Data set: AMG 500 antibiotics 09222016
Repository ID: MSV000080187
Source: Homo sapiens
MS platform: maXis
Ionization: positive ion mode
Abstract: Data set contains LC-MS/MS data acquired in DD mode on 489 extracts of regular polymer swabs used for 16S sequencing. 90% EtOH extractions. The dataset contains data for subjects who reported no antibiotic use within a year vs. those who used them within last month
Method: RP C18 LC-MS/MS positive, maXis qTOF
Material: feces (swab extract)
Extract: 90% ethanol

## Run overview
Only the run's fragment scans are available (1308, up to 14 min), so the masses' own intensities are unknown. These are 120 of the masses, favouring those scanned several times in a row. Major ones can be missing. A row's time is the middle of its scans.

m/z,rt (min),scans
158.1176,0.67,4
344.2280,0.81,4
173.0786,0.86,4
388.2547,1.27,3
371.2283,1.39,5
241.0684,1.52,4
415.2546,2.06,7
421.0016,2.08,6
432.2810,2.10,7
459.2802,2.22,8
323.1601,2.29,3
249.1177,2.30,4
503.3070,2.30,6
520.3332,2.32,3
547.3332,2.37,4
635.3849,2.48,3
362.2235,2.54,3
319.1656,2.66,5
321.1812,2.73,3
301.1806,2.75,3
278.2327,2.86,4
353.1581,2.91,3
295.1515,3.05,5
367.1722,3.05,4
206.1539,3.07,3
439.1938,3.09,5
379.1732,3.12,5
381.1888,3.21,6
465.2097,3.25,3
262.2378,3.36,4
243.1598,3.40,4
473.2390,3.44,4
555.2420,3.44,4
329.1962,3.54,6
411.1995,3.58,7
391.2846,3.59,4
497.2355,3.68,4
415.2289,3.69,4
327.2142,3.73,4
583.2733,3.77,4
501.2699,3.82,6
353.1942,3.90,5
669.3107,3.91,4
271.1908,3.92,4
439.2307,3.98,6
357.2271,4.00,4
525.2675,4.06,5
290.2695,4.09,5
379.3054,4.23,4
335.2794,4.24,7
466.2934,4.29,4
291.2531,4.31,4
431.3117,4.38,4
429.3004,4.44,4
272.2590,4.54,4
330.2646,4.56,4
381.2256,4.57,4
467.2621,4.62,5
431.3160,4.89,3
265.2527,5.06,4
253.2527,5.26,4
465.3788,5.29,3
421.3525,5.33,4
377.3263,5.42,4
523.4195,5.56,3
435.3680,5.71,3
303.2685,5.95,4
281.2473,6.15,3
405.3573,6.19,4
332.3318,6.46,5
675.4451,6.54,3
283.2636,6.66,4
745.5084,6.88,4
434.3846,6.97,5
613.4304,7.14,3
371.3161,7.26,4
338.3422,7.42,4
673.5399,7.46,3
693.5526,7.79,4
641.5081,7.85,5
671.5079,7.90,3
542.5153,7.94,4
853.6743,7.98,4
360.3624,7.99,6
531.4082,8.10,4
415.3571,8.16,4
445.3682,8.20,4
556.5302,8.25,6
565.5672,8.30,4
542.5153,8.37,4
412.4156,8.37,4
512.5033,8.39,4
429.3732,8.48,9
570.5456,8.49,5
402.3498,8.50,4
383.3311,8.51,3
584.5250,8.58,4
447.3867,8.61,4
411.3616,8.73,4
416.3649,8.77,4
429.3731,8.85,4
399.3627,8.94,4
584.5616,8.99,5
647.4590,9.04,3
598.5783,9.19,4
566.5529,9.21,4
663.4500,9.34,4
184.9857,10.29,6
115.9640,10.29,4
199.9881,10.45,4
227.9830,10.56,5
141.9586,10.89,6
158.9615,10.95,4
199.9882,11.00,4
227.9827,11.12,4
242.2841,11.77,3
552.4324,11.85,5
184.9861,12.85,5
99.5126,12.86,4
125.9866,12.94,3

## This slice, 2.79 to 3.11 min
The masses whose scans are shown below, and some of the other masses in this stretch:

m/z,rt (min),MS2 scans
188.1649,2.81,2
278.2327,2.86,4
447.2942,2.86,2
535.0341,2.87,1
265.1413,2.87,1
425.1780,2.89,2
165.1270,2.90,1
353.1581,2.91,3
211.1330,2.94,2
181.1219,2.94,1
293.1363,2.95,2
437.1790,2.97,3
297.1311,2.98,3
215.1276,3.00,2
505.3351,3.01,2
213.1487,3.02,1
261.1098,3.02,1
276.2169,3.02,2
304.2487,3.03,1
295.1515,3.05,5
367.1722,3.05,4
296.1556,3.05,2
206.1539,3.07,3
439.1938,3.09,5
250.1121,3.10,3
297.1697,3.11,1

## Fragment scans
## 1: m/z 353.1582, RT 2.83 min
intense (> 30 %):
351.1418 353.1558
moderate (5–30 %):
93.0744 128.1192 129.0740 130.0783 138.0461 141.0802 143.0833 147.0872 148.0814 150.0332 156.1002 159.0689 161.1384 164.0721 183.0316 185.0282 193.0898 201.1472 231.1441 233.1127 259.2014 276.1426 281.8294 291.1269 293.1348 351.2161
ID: Tentative composition C16H26NaO7+. A better scan would help confirm this.

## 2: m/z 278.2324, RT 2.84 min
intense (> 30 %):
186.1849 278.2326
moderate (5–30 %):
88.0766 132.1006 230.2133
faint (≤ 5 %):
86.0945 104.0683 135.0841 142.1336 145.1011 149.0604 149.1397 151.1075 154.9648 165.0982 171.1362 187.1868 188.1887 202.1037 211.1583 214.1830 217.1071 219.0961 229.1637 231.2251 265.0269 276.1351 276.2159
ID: The ion is C14H32NO4+. A better scan would help confirm this. Confidence 0.90.
Chance of each structure for C14H31NO4 [M+H]+:
- 3-[2,3-dihydroxypropyl(octyl)amino]propane-1,2-diol, CCCCCCCCN(CC(O)CO)CC(O)CO 0.18
- CCCCCCCC[N+]([O-])(CCO)CCOCCO (in silico) 0.12
- not listed 0.70
Annotated peaks:
- 88.0766 C4H10NO+
- 145.1011 C11H13+
- 186.1849 C11H24NO+ (C3H8O3 lost)
- 278.2326 C14H32NO4+ (precursor)

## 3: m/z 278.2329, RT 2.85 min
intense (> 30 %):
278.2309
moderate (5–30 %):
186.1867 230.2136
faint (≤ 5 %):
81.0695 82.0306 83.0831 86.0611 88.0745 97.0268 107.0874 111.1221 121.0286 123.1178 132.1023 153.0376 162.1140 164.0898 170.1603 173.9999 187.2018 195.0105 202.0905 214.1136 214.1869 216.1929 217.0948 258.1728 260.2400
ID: Tentative composition C14H32NO4+. A better scan would help confirm this.

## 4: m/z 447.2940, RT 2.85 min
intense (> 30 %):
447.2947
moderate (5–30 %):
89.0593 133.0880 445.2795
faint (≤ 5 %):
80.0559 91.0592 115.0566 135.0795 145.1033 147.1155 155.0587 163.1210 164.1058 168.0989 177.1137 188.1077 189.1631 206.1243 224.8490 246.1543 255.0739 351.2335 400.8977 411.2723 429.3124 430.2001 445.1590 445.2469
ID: Tentative composition C21H44NaO8+. This ion alone may not settle the call.

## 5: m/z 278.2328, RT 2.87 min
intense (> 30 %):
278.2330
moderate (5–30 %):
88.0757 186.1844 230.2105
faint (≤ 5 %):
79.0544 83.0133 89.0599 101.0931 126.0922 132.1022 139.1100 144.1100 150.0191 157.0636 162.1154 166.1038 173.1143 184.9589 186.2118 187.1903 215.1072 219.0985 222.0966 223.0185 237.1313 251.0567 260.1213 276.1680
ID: Tentative composition C14H32NO4+. Confidence 0.57.
Annotated peaks:
- 79.0544 C6H7+
- 83.0133 C4H3O2+
- 88.0757 C4H10NO+
- 126.0922 C7H12NO+
- 132.1022 C6H14NO2+
- 186.1844 C11H24NO+ (C3H8O3 lost)
- 230.2105 C13H28NO2+ (CH4O2 lost)
- 278.2330 C14H32NO4+ (precursor)

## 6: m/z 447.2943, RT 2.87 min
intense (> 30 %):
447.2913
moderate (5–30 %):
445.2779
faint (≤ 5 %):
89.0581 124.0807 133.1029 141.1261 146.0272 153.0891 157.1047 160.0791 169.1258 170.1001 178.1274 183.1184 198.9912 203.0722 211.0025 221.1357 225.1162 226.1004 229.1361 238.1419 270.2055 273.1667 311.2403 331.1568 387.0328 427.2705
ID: Tentative composition C21H44NaO8+. This ion alone may not settle the call.

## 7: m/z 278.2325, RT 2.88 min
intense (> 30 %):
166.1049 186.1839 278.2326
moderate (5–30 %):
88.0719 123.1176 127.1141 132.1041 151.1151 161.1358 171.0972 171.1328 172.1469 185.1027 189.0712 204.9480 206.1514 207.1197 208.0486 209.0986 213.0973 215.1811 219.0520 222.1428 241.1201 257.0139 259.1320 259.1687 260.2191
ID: The ion is C14H32NO4+. A better scan would help confirm this. Some main peaks are unassigned, so the spectrum may be mixed.

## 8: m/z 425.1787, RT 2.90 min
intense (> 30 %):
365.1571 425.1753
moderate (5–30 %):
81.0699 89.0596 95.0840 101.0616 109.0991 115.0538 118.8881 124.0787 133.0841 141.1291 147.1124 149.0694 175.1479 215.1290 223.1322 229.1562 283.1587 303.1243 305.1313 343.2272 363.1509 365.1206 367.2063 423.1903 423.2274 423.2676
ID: Tentative composition C19H30NaO9+. A better scan would help confirm this.

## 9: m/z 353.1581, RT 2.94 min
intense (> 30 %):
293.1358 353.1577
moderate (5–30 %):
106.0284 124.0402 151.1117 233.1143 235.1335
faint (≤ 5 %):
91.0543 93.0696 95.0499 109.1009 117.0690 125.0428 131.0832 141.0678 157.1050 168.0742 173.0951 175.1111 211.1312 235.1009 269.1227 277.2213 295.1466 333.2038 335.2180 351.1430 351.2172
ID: The ion is C16H26NaO7+. A better scan would help confirm this. Confidence 0.92.
Annotated peaks:
- 91.0543 C7H7+
- 93.0696 C7H9+
- 95.0499 C6H7O+
- 109.1009 C8H13+
- 117.0690 C9H9+
- 151.1117 C10H15O+
- 173.0951 C12H13O+
- 175.1111 C12H15O+
- 211.1312 C10H20NaO3+
- 233.1143 C12H18NaO3+
- 235.1335 C14H19O3+
- 293.1358 C14H22NaO5+ (C2H4O2 lost)
- 353.1577 C16H26NaO7+ (precursor)

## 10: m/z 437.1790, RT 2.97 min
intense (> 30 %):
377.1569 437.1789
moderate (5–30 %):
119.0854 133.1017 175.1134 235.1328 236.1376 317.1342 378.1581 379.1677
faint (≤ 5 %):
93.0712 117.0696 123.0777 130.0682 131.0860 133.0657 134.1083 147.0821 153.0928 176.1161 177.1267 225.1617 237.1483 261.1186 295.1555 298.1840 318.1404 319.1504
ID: Ion C20H30NaO9+, likely [M+Na]+ of C20H30O9; structure open. Confidence 0.95. Class: Carboxylic acids and derivatives.
Chance of each structure for C20H30O9 [M+Na]+:
- C=C(CCOC(C)=O)CC1CC(OC(C)=O)C(OC(C)=O)C(CCOC(C)=O)O1 0.11
- CC(=O)OC(C)CC(CC(CC1CC2CC(CC(=O)O2)O1)OC(C)=O)OC(C)=O (in silico) 0.09
- CC(=O)OC(C)CC(CC(CC1CC(OC(C)=O)C=CO1)OC(C)=O)OC(C)=O (in silico) 0.05
- C=CC(CC(COC(C)=O)OC(C)=O)OC(C=C)CC(COC(C)=O)OC(C)=O 0.04
- not listed 0.71
Annotated peaks:
- 117.0696 C9H9+
- 119.0854 C9H11+
- 123.0777 C6H12NaO+
- 131.0860 C10H11+
- 133.1017 C10H13+
- 177.1267 C12H17O+
- 235.1328 C14H19O3+
- 237.1483 C14H21O3+
- 295.1555 C16H23O5+
- 317.1342 C16H22NaO5+
- 319.1504 C16H24NaO5+
- 377.1569 C18H26NaO7+ (C2H4O2 lost)
- 437.1789 C20H30NaO9+ (precursor)

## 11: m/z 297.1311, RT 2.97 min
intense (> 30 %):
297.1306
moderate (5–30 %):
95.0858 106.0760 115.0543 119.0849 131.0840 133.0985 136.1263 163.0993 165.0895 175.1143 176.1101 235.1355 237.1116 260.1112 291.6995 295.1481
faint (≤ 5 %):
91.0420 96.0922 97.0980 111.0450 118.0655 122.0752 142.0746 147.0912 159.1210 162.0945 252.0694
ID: Tentative composition C13H22NaO6+.

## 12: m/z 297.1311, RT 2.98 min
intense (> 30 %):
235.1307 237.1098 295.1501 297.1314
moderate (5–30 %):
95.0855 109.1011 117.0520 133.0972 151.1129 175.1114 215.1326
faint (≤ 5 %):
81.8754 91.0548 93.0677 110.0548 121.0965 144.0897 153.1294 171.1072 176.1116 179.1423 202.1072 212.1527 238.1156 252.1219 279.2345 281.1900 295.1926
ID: Tentative composition C13H22NaO6+. Confidence 0.83.
Chance of each structure for C13H22O6 [M+Na]+:
- 4,7-diacetyloxyheptyl acetate, CC(=O)OCCCC(CCCOC(C)=O)OC(C)=O 0.13
- [5-acetyloxy-3-(2-acetyloxyethyl)pentyl] acetate, CC(=O)OCCC(CCOC(C)=O)CCOC(C)=O 0.04
- CC(=O)OCCCCC(OC(C)=O)C(C)OC(C)=O (in silico) 0.04
- not listed 0.79
Annotated peaks:
- 91.0548 C7H7+
- 95.0855 C7H11+
- 109.1011 C8H13+
- 175.1114 C12H15O+
- 179.1423 C12H19O+
- 235.1307 C12H20NaO3+ (CH2O3 lost)
- 237.1098 C11H18NaO4+ (C2H4O2 lost)
- 297.1314 C13H22NaO6+ (precursor)

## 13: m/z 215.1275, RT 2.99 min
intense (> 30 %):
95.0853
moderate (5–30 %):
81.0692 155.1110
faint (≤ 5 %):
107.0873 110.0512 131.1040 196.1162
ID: Ion C11H19O4+, likely [M+H]+ of C11H18O4; structure open. A better scan would help confirm this. Confidence 0.91.
Annotated peaks:
- 81.0692 C6H9+
- 95.0853 C7H11+

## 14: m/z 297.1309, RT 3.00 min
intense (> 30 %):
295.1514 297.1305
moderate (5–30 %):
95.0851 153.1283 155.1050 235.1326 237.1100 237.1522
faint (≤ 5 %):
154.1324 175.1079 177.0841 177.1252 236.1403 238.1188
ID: Ion C13H22NaO6+, likely [M+Na]+ of C13H22O6; structure open.

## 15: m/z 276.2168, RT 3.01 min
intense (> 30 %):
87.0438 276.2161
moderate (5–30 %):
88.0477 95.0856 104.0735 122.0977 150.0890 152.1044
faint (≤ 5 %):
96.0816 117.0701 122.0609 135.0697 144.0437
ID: Tentative composition C14H30NO4+. A better scan would help confirm this. Confidence 0.77.
Annotated peaks:
- 87.0438 C4H7O2+
- 95.0856 C7H11+
- 96.0816 C6H10N+
- 117.0701 C9H9+
- 122.0609 C7H8NO+
- 276.2161 C14H30NO4+ (precursor)

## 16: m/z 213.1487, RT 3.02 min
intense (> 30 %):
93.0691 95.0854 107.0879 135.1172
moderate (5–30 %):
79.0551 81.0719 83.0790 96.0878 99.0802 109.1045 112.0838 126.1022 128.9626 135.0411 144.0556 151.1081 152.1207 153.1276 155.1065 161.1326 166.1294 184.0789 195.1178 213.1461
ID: The ion is C12H21O3+. A better scan would help confirm this. Confidence 0.95.
Chance of each structure for C12H20O3 [M+H]+:
- Dihydrojasmonic Acid, CCCCCC1C(=O)CCC1CC(=O)O 0.10
- linalool oxide acetate (pyranoid), C=CC1(C)CCC(OC(C)=O)C(C)(C)O1 0.03
- CC(=O)OC1CC2(C)CCC1C(C)(C)O2 0.03
- not listed 0.84
Annotated peaks:
- 79.0551 C6H7+
- 93.0691 C7H9+
- 95.0854 C7H11+
- 99.0802 C6H11O+
- 135.1172 C10H15+ (C2H6O3 lost)
- 153.1276 C10H17O+ (C2H4O2 lost)
- 155.1065 C9H15O2+ (C3H6O lost)
- 213.1461 C12H21O3+ (precursor)

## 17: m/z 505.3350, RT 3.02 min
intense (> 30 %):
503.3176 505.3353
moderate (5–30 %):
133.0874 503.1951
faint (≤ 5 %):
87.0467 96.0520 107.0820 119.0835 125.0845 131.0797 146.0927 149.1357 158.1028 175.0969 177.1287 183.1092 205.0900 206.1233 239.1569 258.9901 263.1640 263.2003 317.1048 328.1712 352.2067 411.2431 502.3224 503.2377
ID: Tentative composition C24H50NaO9+. This ion alone may not settle the call.

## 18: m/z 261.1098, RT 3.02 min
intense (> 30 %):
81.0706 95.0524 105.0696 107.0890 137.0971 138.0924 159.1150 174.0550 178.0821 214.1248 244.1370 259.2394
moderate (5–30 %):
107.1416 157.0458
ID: Low-mass fragments fit 105.0696 C8H9+, 81.0706 C6H9+.

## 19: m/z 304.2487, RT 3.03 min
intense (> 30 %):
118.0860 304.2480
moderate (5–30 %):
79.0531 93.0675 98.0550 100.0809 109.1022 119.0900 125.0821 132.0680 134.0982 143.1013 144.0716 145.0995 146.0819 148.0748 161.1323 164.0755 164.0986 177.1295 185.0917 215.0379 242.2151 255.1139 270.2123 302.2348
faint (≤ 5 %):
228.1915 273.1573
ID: Low-mass fragments fit 146.0819 C6H12NO3+, 118.0860 C5H12NO2+.

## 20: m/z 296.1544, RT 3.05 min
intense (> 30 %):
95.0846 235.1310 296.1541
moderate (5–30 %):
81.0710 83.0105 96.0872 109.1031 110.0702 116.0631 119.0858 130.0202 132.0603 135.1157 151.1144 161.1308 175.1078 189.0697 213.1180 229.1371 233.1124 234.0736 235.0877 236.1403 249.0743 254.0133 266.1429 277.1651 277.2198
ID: Ion C14H24NaO5+, likely [M+Na]+ of C14H24O5; structure open. The selected precursor is its M+1 isotope peak. Confidence 0.81.

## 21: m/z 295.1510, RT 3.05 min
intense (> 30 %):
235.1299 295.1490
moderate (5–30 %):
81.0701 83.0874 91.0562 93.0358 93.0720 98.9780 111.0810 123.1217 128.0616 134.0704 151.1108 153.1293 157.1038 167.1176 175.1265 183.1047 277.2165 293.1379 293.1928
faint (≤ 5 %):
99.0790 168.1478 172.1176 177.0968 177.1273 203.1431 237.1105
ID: Tentative composition C14H24NaO5+.

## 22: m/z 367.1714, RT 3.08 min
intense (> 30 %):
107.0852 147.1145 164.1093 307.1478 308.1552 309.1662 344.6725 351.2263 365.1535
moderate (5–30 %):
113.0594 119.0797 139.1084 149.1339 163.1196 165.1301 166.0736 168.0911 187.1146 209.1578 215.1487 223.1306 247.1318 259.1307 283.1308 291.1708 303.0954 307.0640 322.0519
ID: Low-mass fragments fit 107.0852 C8H11+.

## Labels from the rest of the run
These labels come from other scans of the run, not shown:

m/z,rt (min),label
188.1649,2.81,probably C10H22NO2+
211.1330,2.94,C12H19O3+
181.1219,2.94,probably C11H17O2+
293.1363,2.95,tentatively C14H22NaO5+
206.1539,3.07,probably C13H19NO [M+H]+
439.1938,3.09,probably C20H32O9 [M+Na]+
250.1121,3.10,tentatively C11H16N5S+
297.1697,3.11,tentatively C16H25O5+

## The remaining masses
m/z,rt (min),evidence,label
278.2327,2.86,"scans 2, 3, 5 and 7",probably C14H32NO4+
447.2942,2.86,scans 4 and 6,tentatively C21H44NaO8+
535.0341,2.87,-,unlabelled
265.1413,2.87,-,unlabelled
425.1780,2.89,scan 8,tentatively C19H30NaO9+
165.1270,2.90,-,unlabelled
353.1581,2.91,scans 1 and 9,tentatively C16H26NaO7+
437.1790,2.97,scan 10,probably C20H30O9 [M+Na]+
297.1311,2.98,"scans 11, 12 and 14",probably C13H22O6 [M+Na]+
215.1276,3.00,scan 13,probably C11H18O4 [M+H]+
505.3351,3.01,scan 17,tentatively C24H50NaO9+
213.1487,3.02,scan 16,probably C12H21O3+
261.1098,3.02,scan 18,unlabelled
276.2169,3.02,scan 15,tentatively C14H30NO4+
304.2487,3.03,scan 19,unlabelled
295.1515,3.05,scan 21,tentatively C14H24NaO5+
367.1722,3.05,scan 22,unlabelled
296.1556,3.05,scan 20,perhaps an isotope peak of C14H24NaO5+